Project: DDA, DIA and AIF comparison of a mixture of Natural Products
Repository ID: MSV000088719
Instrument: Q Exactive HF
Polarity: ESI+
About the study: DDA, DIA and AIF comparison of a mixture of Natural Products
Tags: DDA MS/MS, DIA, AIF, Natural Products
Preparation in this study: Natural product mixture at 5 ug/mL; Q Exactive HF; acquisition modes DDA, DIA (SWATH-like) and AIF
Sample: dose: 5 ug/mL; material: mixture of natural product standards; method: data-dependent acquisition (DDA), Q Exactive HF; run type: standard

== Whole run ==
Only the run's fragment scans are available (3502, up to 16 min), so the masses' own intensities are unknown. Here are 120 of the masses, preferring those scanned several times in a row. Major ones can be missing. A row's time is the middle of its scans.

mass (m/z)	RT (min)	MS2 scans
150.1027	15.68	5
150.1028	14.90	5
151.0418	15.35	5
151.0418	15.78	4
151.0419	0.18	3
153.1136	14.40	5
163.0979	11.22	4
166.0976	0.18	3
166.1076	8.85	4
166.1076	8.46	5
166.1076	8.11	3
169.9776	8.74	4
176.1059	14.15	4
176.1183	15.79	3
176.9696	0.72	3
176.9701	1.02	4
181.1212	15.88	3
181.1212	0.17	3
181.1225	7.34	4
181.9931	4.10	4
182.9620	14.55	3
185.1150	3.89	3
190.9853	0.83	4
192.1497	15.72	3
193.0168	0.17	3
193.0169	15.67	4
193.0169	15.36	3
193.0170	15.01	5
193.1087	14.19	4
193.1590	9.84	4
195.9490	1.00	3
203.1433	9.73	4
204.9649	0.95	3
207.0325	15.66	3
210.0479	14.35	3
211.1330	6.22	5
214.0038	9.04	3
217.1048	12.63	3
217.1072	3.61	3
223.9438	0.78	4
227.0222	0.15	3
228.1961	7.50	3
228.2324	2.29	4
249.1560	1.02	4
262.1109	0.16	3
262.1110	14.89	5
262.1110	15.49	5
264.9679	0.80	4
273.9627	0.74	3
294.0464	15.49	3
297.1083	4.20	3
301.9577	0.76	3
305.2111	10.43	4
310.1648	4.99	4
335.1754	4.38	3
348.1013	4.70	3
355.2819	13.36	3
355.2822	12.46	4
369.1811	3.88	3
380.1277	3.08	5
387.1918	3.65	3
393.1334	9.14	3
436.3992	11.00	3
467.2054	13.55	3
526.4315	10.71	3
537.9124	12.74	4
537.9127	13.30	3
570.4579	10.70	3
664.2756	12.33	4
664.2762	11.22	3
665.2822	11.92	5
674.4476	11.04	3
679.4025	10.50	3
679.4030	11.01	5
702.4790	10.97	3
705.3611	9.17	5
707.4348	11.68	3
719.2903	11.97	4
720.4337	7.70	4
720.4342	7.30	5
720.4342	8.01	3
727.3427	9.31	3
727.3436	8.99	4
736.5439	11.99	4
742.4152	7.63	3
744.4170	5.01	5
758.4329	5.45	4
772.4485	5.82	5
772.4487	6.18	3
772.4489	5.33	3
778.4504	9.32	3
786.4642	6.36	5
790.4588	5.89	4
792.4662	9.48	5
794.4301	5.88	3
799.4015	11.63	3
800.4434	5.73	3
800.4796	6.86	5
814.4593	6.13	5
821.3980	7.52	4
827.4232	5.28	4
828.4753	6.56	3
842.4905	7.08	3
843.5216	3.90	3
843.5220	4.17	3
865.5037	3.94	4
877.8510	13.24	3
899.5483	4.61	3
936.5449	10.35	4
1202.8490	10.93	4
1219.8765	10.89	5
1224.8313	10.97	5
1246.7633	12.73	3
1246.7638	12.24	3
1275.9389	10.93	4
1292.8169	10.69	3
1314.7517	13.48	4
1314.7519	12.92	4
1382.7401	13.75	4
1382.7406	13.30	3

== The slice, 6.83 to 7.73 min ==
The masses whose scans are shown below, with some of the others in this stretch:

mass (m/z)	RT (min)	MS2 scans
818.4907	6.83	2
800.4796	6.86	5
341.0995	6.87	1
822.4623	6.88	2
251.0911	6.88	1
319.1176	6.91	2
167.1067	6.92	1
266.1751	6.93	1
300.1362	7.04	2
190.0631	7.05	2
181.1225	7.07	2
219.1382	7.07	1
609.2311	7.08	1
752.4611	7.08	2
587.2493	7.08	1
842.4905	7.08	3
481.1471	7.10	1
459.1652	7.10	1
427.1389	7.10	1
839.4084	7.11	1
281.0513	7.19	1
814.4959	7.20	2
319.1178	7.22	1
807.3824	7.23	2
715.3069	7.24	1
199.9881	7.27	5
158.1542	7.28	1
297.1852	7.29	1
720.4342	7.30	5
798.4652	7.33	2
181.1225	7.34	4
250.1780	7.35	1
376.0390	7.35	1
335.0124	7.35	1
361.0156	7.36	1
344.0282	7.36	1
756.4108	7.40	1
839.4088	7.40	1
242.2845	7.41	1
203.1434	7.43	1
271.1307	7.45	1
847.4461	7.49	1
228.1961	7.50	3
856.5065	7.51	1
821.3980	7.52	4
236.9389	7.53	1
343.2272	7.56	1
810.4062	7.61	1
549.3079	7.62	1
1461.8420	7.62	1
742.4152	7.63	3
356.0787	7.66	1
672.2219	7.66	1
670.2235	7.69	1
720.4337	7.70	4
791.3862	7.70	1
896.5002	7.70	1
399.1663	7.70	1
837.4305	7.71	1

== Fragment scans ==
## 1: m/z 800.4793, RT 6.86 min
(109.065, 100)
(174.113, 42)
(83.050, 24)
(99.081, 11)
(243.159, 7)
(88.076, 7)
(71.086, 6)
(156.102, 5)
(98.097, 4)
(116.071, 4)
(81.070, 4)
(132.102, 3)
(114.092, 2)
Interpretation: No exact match. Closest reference: Turimycin H-5, COC1C(O)CC(=O)OC(C)CC=CC=CC(O)C(C)CC(CC=O)C1OC1OC(C)C(OC2CC(C)(O)C(OC(=O)CC(C)C)C(C)O2)C(N(C)C)C1O ([M+H]+ 786.4634), shifted by +14.0157 (+CH2). 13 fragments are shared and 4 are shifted. That gives C41H69NO14 ([M+H]+). Suggests one more CH2 (methylated form or homolog).
Annotated peaks: 71.086 = C5H11+; 81.070 = C6H9+; 83.050 = C5H7O+; 88.076 = C4H10NO+; 98.097 = C6H12N+; 99.081 = C6H11O+; 109.065 = C7H9O+; 114.092 = C6H12NO+; 116.071 = C5H10NO2+; 132.102 = C6H14NO2+; 156.102 = C8H14NO2+; 174.113 = C8H16NO3+; 243.159 = C13H23O4+

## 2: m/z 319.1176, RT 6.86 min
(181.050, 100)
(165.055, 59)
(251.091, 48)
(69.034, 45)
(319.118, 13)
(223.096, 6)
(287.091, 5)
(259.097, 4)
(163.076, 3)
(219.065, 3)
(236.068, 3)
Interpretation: C17H18O6, seen as [M+H]+. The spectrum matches Dechlorogriseofulvin, COC1=CC(=O)CC(C)C12Oc1cc(OC)cc(OC)c1C2=O (MSI level 2). Isomers are not excluded.
Annotated peaks: 69.034 = C4H5O+; 165.055 = C9H9O3+; 181.050 = C9H9O4+; 219.065 = C12H11O4+; 223.096 = C12H15O4+ loss of C5H4O2; 251.091 = C13H15O5+ loss of C4H4O; 259.097 = C15H15O4+ loss of C2H4O2; 287.091 = C16H15O5+ loss of CH4O; 319.118 = C17H19O6+ precursor

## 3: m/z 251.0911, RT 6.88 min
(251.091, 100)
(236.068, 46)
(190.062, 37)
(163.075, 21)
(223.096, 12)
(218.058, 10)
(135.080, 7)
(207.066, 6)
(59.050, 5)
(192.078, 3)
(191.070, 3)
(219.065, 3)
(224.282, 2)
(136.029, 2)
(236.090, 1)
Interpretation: Likely formula C13H14O5 ([M+H]+, ion C13H15O5+). (p = 0.97).
Annotated peaks: 59.050 = C3H7O+; 135.080 = C9H11O+; 163.075 = C10H11O2+ loss of C3H4O3; 190.062 = C11H10O3+•; 191.070 = C11H11O3+ loss of C2H4O2; 207.066 = C11H11O4+ loss of C2H4O; 218.058 = C12H10O4+•; 219.065 = C12H11O4+ loss of CH4O; 223.096 = C12H15O4+ loss of CO; 236.068 = C12H12O5+•; 251.091 = C13H15O5+ precursor

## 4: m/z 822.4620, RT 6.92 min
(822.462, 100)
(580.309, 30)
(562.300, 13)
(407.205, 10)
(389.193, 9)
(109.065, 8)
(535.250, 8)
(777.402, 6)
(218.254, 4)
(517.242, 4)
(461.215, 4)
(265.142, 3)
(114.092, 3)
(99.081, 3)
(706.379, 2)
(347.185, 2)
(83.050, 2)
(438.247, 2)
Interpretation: Comes out with scan 1, and the two masses fit one molecule, C41H69NO14, as [M+H]+ there and [M+Na]+ here. So this ion is probably C41H69NNaO14+.
Structure candidates for C41H69NO14 [M+Na]+, most likely first: 43% Leucomycin A13, CCCCCC(=O)OC1C(C)OC(OC2C(C)OC(OC3C(CC=O)CC(C)C(O)C=CC=CCC(C)OC(=O)CC(O)C3OC)C(O)C2N(C)C)CC1(C)O; 7% COC1C(O)CC(=O)OC(C)CC=CC=CC(O)C(C)CC(CC=O)C1OC1OC(C)C(OC2CC(C)(O)C(OC(=O)CCC(C)C)C(C)O2)C(N(C)C)C1O; 5% CCCCCC(=O)OC1(C)CC(OC2C(C)OC(OC3C(CC=O)CC(C)C(O)C=CC=CCC(C)OC(=O)CC(O)C3OC)C(O)C2N(C)C)OC(C)C1O; 45% something else
Annotated peaks: 83.050 = C5H7O+; 99.081 = C6H11O+; 109.065 = C7H9O+; 114.092 = C6H12NO+; 265.142 = C13H22NaO4+; 347.185 = C20H27O5+; 407.205 = C20H32NaO7+; 438.247 = C21H37NNaO7+; 461.215 = C23H34NaO8+; 517.242 = C26H38NaO9+; 580.309 = C28H47NNaO10+; 706.379 = C35H57NNaO12+; 777.402 = C39H62NaO14+ loss of C2H7N; 822.462 = C41H69NNaO14+ precursor

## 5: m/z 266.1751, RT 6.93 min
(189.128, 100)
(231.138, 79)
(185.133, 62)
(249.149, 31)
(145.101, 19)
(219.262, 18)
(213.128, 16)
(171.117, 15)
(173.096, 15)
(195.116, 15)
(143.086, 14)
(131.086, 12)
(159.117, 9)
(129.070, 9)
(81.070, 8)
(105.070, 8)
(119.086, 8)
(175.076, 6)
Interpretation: Likely formula C15H20O3 ([M+NH4]+, ion C15H24NO3+). (p = 0.95). Likely class: Prenol lipids.
Structure candidates for C15H20O3 [M+NH4]+, most likely first: 14% parthenolide, C=C1C(=O)OC2C1CCC(C)=CCCC1(C)OC21; 4% C=C1C(=O)OC2CC(C)C(CCC(C)=O)=CCC12; 82% something else
Annotated peaks: 81.070 = C6H9+; 105.070 = C8H9+; 119.086 = C9H11+; 129.070 = C10H9+; 131.086 = C10H11+; 143.086 = C11H11+; 145.101 = C11H13+; 159.117 = C12H15+; 171.117 = C13H15+; 173.096 = C12H13O+; 185.133 = C14H17+; 189.128 = C13H17O+ loss of C2H7NO2; 195.116 = C15H15+; 213.128 = C15H17O+ loss of 2 H2O + NH3; 231.138 = C15H19O2+ loss of H2O + NH3; 249.149 = C15H21O3+ loss of NH3

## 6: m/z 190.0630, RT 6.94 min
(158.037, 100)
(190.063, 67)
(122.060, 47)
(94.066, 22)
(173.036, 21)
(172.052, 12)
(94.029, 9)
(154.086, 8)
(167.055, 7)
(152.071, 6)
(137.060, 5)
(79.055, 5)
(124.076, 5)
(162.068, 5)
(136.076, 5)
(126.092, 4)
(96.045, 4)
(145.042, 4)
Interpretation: Composition C8H13ClNO2+; not identified further. (p = 0.98).
Annotated peaks: 79.055 = C6H7+; 94.029 = C5H4NO+; 94.066 = C6H8N+ loss of C2H5ClO2; 122.060 = C7H8NO+; 124.076 = C7H10NO+ loss of CH3ClO; 126.092 = C7H12NO+ loss of CHClO; 136.076 = C8H10NO+; 154.086 = C8H12NO2+ loss of HCl; 158.037 = C7H9ClNO+ loss of CH4O; 162.068 = C7H13ClNO+ loss of CO; 172.052 = C8H11ClNO+ loss of H2O; 173.036 = C8H10ClO2+ loss of NH3; 190.063 = C8H13ClNO2+ precursor

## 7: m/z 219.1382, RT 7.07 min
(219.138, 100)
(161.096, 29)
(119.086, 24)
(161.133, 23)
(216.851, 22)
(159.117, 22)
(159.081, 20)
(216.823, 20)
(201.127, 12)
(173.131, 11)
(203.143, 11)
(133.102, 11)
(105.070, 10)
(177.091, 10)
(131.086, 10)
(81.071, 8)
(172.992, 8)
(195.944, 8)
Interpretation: Composition C14H19O2+; not identified further. (p = 1.00).
Annotated peaks: 81.071 = C6H9+; 105.070 = C8H9+; 119.086 = C9H11+; 131.086 = C10H11+ loss of C4H8O2; 133.102 = C10H13+ loss of C4H6O2; 159.081 = C11H11O+ loss of C3H8O; 159.117 = C12H15+ loss of C2H4O2; 161.096 = C11H13O+ loss of C3H6O; 161.133 = C12H17+ loss of C2H2O2; 177.091 = C11H13O2+ loss of C3H6; 201.127 = C14H17O+ loss of H2O; 219.138 = C14H19O2+ precursor

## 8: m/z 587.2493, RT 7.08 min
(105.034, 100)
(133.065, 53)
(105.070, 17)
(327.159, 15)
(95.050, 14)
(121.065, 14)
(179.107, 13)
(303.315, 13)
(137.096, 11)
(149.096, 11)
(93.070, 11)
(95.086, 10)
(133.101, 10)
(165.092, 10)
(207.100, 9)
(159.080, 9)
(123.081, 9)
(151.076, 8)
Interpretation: C31H38O11, [M+H]+: Baccatin III or an isomer (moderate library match). CC(=O)OC1=C2C(C)C(O)CC(O)(C(OC(=O)c3ccccc3)C3C4(OC(C)=O)COC4CC(O)C3(C)C1=O)C2(C)C.
Annotated peaks: 93.070 = C7H9+; 95.050 = C6H7O+; 95.086 = C7H11+; 105.034 = C7H5O+; 105.070 = C8H9+; 121.065 = C8H9O+; 123.081 = C8H11O+; 133.065 = C9H9O+; 133.101 = C10H13+; 137.096 = C9H13O+; 149.096 = C10H13O+; 151.076 = C9H11O2+; 159.080 = C11H11O+; 165.092 = C10H13O2+; 179.107 = C11H15O2+; 327.159 = C20H23O4+

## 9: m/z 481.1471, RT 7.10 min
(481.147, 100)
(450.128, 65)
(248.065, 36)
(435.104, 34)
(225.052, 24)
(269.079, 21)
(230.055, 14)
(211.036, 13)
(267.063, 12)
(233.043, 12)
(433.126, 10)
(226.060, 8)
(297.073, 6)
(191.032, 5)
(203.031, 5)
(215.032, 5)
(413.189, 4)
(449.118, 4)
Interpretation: Likely formula C24H26O9 ([M+Na]+, ion C24H26NaO9+). (p = 0.95).
Annotated peaks: 191.032 = C8H8NaO4+; 203.031 = C9H8NaO4+; 211.036 = C11H8NaO3+; 215.032 = C10H8NaO4+; 225.052 = C12H10NaO3+; 226.060 = C12H11NaO3+•; 230.055 = C11H11NaO4+•; 233.043 = C10H10NaO5+; 248.065 = C11H13NaO5+•; 267.063 = C14H12NaO4+; 269.079 = C14H14NaO4+; 297.073 = C15H14NaO5+; 433.126 = C23H22NaO7+ loss of CH4O2; 450.128 = C23H23NaO8+•; 481.147 = C24H26NaO9+ precursor

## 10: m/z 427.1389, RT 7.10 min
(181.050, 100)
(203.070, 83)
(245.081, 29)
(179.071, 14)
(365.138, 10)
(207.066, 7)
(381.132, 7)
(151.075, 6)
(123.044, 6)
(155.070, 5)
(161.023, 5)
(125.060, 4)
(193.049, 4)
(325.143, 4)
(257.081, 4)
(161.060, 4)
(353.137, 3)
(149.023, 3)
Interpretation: Composition C23H23O8+; not identified further. (p = 1.00).
Annotated peaks: 123.044 = C7H7O2+; 125.060 = C7H9O2+; 151.075 = C9H11O2+; 155.070 = C8H11O3+; 161.023 = C9H5O3+; 179.071 = C10H11O3+; 181.050 = C9H9O4+; 193.049 = C10H9O4+; 203.070 = C12H11O3+; 207.066 = C11H11O4+; 245.081 = C14H13O4+; 365.138 = C22H21O5+ loss of CH2O3

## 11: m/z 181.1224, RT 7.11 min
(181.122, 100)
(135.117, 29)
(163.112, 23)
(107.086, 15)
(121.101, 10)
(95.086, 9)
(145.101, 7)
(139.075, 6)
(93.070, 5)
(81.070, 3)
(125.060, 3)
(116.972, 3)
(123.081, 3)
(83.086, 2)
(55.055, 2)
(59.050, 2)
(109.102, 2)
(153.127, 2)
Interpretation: [M+H]+, C11H16O2, CC1(C)CCCC2(C)OC(=O)C=C12, Dihydroactinidiolide [level 2]. Belongs to Organoheterocyclic compounds > Benzofurans.
Annotated peaks: 55.055 = C4H7+; 59.050 = C3H7O+; 81.070 = C6H9+; 83.086 = C6H11+ loss of C5H6O2; 93.070 = C7H9+ loss of C4H8O2; 95.086 = C7H11+ loss of C4H6O2; 107.086 = C8H11+ loss of C3H6O2; 109.102 = C8H13+ loss of C3H4O2; 121.101 = C9H13+ loss of C2H4O2; 123.081 = C8H11O+ loss of C3H6O; 125.060 = C7H9O2+ loss of C4H8; 135.117 = C10H15+ loss of CH2O2; 139.075 = C8H11O2+ loss of C3H6; 145.101 = C11H13+ loss of 2 H2O; 153.127 = C10H17O+ loss of CO; 163.112 = C11H15O+ loss of H2O; 181.122 = C11H17O2+ precursor

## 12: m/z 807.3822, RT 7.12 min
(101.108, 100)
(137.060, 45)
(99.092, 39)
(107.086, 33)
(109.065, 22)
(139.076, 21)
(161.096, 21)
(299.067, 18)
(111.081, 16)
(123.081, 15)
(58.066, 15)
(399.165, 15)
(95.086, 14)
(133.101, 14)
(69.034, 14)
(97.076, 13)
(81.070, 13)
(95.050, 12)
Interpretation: Composition C42H55N4O12+; not identified further. (p = 0.92).
Annotated peaks: 58.066 = C3H8N+; 69.034 = C4H5O+; 81.070 = C6H9+; 95.050 = C6H7O+; 95.086 = C7H11+; 97.076 = C5H9N2+; 99.092 = C5H11N2+; 101.108 = C5H13N2+; 107.086 = C8H11+; 109.065 = C7H9O+; 111.081 = C7H11O+; 123.081 = C8H11O+; 133.101 = C10H13+; 137.060 = C8H9O2+; 139.076 = C8H11O2+; 161.096 = C11H13O+; 299.067 = C15H11N2O5+; 399.165 = C19H27O9+

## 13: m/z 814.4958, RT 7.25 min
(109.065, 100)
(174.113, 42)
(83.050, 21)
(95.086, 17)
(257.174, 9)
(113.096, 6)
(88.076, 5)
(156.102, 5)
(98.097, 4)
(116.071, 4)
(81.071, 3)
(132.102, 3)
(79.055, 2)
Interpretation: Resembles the [M+H]+ spectrum of Turimycin H-5 (COC1C(O)CC(=O)OC(C)CC=CC=CC(O)C(C)CC(CC=O)C1OC1OC(C)C(OC2CC(C)(O)C(OC(=O)CC(C)C)C(C)O2)C(N(C)C)C1O, m/z 786.4634); the precursor differs by +C2H4. (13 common, 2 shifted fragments) Formula C42H71NO14, [M+H]+.
Annotated peaks: 79.055 = C6H7+; 81.071 = C6H9+; 83.050 = C5H7O+; 88.076 = C4H10NO+; 98.097 = C6H12N+; 109.065 = C7H9O+; 113.096 = C7H13O+; 116.071 = C5H10NO2+; 132.102 = C6H14NO2+; 156.102 = C8H14NO2+; 174.113 = C8H16NO3+; 257.174 = C14H25O4+

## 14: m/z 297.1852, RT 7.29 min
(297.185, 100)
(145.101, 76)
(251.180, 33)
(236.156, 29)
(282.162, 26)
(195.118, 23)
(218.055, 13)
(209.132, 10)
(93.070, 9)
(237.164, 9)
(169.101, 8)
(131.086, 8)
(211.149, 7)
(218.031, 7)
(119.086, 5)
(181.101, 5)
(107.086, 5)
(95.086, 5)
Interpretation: Composition C20H25O2+; not identified further. (p = 1.00). Likely class: Prenol lipids.
Annotated peaks: 93.070 = C7H9+; 95.086 = C7H11+; 107.086 = C8H11+; 119.086 = C9H11+; 131.086 = C10H11+; 145.101 = C11H13+; 169.101 = C13H13+; 181.101 = C14H13+; 195.118 = C15H15+; 209.132 = C16H17+ loss of C4H8O2; 211.149 = C16H19+ loss of C4H6O2; 236.156 = C18H20+•; 237.164 = C18H21+ loss of C2H4O2; 251.180 = C19H23+ loss of CH2O2; 282.162 = C19H22O2+•; 297.185 = C20H25O2+ precursor

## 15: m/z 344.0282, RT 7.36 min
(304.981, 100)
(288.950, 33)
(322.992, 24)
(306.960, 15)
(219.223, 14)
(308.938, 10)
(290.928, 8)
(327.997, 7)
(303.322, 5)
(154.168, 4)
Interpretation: Likely inorganic or metal-containing ion. (p = 0.80)

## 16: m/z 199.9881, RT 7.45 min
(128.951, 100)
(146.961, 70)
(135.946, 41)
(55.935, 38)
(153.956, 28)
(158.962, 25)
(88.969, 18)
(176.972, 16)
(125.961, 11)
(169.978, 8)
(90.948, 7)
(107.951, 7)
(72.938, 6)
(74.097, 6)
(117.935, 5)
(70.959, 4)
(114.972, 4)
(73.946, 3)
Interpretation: Likely inorganic or metal-containing ion. (p = 0.80)

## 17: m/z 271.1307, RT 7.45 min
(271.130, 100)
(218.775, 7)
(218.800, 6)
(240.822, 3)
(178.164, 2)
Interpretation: Best ion formula, uncertain: C15H20NaO3+.

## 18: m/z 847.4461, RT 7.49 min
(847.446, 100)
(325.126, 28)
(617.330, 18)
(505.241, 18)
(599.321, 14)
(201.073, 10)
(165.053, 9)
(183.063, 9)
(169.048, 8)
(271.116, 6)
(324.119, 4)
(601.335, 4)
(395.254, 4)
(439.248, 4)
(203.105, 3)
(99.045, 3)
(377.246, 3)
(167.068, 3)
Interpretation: [M+Na]+ of C43H68O15; a weak lead is CCC1C=C(C)C(O)CC=CC=C(COC2OC(C)C(O)C(O)C2OC)C(=O)OC(C(C)O)CC=C(C)C=C(C)C1OC1OC(C)(C)C(OC(=O)C(C)C)C(O)C1O or something close to it. (p = 0.55). Likely class: Organooxygen compounds.
Annotated peaks: 99.045 = C5H7O2+; 165.053 = C7H10NaO3+; 167.068 = C7H12NaO3+; 169.048 = C6H10NaO4+; 183.063 = C7H12NaO4+; 201.073 = C7H14NaO5+; 203.105 = C11H16NaO2+; 271.116 = C11H20NaO6+; 324.119 = C14H21NaO7+•; 325.126 = C14H22NaO7+; 377.246 = C24H34NaO2+; 439.248 = C27H35O5+; 505.241 = C25H38NaO9+; 601.335 = C32H50NaO9+; 617.330 = C32H50NaO10+; 847.446 = C43H68NaO15+ precursor

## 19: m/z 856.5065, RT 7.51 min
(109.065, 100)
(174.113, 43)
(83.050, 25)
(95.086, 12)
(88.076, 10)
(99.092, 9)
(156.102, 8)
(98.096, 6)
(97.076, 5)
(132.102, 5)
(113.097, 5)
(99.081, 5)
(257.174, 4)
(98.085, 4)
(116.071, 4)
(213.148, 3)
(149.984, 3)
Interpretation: [M+H]+ of C44H73NO15; a weak lead is CCCC(=O)OC1CC(=O)OC(C)CC=CC=CC(O)C(C)CC(CC=O)C(OC2OC(C)C(OC3CC(C)(O)C(OC(=O)CC(C)C)C(C)O3)C(N(C)C)C2O)C1OC or something close to it. (p = 0.53). Likely class: Carboxylic acids and derivatives.
Annotated peaks: 83.050 = C5H7O+; 88.076 = C4H10NO+; 95.086 = C7H11+; 98.096 = C6H12N+; 99.081 = C6H11O+; 109.065 = C7H9O+; 113.097 = C7H13O+; 132.102 = C6H14NO2+; 156.102 = C8H14NO2+; 174.113 = C8H16NO3+

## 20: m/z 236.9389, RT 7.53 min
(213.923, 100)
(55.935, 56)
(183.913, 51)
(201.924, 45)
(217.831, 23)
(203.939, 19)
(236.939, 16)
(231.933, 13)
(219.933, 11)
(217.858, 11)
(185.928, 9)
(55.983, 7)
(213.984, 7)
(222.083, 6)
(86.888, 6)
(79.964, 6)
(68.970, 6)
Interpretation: Likely inorganic or metal-containing ion. (p = 0.80)

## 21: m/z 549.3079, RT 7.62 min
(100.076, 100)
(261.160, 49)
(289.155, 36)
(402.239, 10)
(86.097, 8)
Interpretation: Best ion formula, uncertain: C31H41N4O5+. (p = 0.76).
Structure candidates for C31H42N4O6 [M+H-H2O]+, most likely first: 21% CC(C)CC(NC(=O)C(CCc1ccccc1)NC(=O)CN1CCOCC1)C(=O)NC(Cc1ccccc1)C(=O)O; 79% something else
Annotated peaks: 86.097 = C5H12N+; 100.076 = C5H10NO+; 261.160 = C15H21N2O2+; 289.155 = C16H21N2O3+; 402.239 = C22H32N3O4+

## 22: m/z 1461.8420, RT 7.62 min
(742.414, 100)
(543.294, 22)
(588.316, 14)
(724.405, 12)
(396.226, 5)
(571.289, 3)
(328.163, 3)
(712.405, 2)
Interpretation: Best ion formula, uncertain: C80H114N10NaO14+. Some main peaks are unassigned, so the spectrum may be mixed.

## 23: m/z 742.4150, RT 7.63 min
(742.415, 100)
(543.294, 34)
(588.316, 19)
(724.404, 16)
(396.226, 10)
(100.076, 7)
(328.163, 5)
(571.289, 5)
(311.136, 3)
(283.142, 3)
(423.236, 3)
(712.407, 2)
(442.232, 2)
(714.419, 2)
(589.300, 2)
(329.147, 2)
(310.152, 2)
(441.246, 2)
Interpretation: Likely Carfilzomib, CC(C)CC(NC(=O)C(CCc1ccccc1)NC(=O)CN1CCOCC1)C(=O)NC(Cc1ccccc1)C(=O)NC(CC(C)C)C(=O)C1(C)CO1 or a close isomer (C40H57N5O7, [M+Na]+). (p = 0.75). Likely class: Polypeptides.
Annotated peaks: 100.076 = C5H10NO+; 283.142 = C15H20N2NaO2+; 441.246 = C22H34N4NaO4+; 543.294 = C30H40N4NaO4+; 571.289 = C31H40N4NaO5+; 588.316 = C31H43N5NaO5+; 589.300 = C31H42N4NaO6+; 712.407 = C39H55N5NaO6+ loss of CH2O; 724.404 = C40H55N5NaO6+ loss of H2O; 742.415 = C40H57N5NaO7+ precursor

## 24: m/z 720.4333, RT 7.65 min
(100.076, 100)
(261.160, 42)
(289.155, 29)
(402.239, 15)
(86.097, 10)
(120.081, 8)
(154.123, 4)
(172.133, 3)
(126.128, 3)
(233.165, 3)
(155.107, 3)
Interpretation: Appears at about the same time as scan 23, and together they fit one molecule, C40H57N5O7, as [M+Na]+ there and [M+H]+ here. Likely Carfilzomib, CC(C)CC(NC(=O)C(CCc1ccccc1)NC(=O)CN1CCOCC1)C(=O)NC(Cc1ccccc1)C(=O)NC(CC(C)C)C(=O)C1(C)CO1 or a close isomer (C40H57N5O7, [M+H]+). (p = 0.80). Likely class: Polypeptides.
Annotated peaks: 86.097 = C5H12N+; 100.076 = C5H10NO+; 120.081 = C8H10N+; 154.123 = C9H16NO+; 261.160 = C15H21N2O2+; 289.155 = C16H21N2O3+; 402.239 = C22H32N3O4+

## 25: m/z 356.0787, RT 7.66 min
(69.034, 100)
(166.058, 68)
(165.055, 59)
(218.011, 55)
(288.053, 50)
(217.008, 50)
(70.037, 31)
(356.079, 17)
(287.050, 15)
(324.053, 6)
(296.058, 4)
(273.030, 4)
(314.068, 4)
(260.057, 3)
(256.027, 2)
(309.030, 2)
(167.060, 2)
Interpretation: Likely metal adduct ion. (p = 0.51)

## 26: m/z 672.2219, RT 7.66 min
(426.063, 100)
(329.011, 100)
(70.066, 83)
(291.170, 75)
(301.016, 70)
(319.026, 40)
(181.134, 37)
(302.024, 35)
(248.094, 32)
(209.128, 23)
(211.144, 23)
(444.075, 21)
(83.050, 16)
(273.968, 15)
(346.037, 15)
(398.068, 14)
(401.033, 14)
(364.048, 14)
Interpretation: By mass alone: 83.050 C5H7O+, 70.066 C4H8N+. Candidate ion formulas, none certain: C32H38N3O11S+ 0.24. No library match.

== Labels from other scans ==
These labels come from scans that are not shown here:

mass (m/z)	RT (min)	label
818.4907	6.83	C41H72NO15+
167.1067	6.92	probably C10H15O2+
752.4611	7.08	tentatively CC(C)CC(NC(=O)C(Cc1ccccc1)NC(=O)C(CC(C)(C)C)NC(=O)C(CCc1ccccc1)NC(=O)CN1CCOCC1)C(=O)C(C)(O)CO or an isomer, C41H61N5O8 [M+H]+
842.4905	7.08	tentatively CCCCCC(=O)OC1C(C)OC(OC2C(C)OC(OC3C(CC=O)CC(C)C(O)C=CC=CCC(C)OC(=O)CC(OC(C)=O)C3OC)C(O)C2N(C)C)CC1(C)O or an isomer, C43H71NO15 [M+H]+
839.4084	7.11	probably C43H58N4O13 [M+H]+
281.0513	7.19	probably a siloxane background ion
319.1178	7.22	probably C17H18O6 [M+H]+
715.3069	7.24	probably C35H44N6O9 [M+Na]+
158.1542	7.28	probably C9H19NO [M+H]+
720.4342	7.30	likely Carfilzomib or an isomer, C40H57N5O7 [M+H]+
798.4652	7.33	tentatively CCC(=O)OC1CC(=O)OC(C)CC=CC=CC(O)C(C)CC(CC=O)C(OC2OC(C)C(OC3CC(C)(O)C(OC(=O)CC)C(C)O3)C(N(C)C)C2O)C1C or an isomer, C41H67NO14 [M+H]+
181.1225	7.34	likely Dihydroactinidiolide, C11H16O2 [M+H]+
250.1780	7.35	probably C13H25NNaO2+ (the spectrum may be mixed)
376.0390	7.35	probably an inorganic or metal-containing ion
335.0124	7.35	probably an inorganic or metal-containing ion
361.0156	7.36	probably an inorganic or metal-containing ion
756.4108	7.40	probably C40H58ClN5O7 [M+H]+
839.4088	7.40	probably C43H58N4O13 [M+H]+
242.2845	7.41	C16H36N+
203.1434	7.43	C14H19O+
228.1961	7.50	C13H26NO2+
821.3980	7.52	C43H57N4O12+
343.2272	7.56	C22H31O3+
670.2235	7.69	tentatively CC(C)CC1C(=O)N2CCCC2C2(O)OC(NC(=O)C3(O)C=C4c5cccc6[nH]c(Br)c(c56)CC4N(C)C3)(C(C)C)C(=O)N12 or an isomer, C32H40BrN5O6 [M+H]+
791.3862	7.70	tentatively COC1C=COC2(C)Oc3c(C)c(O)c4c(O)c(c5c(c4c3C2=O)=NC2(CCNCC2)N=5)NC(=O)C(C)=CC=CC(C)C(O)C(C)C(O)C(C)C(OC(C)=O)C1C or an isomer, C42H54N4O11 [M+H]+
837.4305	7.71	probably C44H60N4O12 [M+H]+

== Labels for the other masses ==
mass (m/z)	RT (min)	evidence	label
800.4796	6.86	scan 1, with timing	probably [M+H]+ of the molecule that gives 822.4623 (C41H69NO14)
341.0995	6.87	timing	probably [M+Na]+ of the molecule that gives 319.1176 (putatively Dechlorogriseofulvin)
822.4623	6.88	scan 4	probably C41H69NO14 [M+Na]+
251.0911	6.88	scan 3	probably C13H14O5 [M+H]+
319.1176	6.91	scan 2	putatively Dechlorogriseofulvin, C17H18O6 [M+H]+
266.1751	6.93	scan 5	probably C15H20O3 [M+NH4]+
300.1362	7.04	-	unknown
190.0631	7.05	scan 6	C8H13ClNO2+
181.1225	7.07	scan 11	putatively Dihydroactinidiolide, C11H16O2 [M+H]+
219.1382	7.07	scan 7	C14H19O2+
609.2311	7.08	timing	probably [M+Na]+ of the molecule that gives 587.2493 (tentatively Baccatin III or an isomer)
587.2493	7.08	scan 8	tentatively Baccatin III or an isomer, C31H38O11 [M+H]+
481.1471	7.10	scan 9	probably C24H26O9 [M+Na]+
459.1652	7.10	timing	probably [M+H]+ of the molecule that gives 481.1471 (C24H26O9)
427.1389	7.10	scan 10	C23H23O8+
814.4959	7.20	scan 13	probably C42H71NO14 [M+H]+
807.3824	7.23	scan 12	C42H55N4O12+
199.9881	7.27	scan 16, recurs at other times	probably an inorganic or metal-containing ion (perhaps background, or a peak's tail)
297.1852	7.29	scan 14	C20H25O2+
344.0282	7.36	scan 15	probably an inorganic or metal-containing ion
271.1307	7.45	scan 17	tentatively C15H20NaO3+
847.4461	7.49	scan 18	tentatively CCC1C=C(C)C(O)CC=CC=C(COC2OC(C)C(O)C(O)C2OC)C(=O)OC(C(C)O)CC=C(C)C=C(C)C1OC1OC(C)(C)C(OC(=O)C(C)C)C(O)C1O or an isomer, C43H68O15 [M+Na]+
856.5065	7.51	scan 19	tentatively CCCC(=O)OC1CC(=O)OC(C)CC=CC=CC(O)C(C)CC(CC=O)C(OC2OC(C)C(OC3CC(C)(O)C(OC(=O)CC(C)C)C(C)O3)C(N(C)C)C2O)C1OC or an isomer, C44H73NO15 [M+H]+
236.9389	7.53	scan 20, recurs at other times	probably an inorganic or metal-containing ion (perhaps background, or a peak's tail)
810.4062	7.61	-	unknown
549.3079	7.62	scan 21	tentatively C31H41N4O5+
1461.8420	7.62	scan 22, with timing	probably [2M+Na]+ of the molecule that gives 720.4337 (likely Carfilzomib or an isomer)
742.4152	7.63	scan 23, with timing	probably [M+Na]+ of the molecule that gives 720.4337 (likely Carfilzomib or an isomer)
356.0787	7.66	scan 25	probably a metal adduct ion
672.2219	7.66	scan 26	unknown
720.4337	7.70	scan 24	likely Carfilzomib or an isomer, C40H57N5O7 [M+H]+
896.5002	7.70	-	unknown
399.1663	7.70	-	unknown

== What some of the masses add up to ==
- At 6.88 min, 2 masses probably come from one molecule, C41H69NO14: 822.4623 [M+Na]+ and 800.4796 [M+H]+.
- At 6.91 min, 2 masses probably come from one molecule, putatively Dechlorogriseofulvin (C17H18O6): 319.1176 [M+H]+ and 341.0995 [M+Na]+.
- At 7.08 min, 2 masses probably come from one molecule, tentatively Baccatin III or an isomer (C31H38O11): 587.2493 [M+H]+ and 609.2311 [M+Na]+.
- At 7.10 min, 2 masses probably come from one molecule, C24H26O9: 481.1471 [M+Na]+ and 459.1652 [M+H]+.
- At 7.70 min, 3 masses probably come from one molecule, likely Carfilzomib or an isomer (C40H57N5O7): 720.4337 [M+H]+, 742.4152 [M+Na]+ and 1461.8420 [2M+Na]+.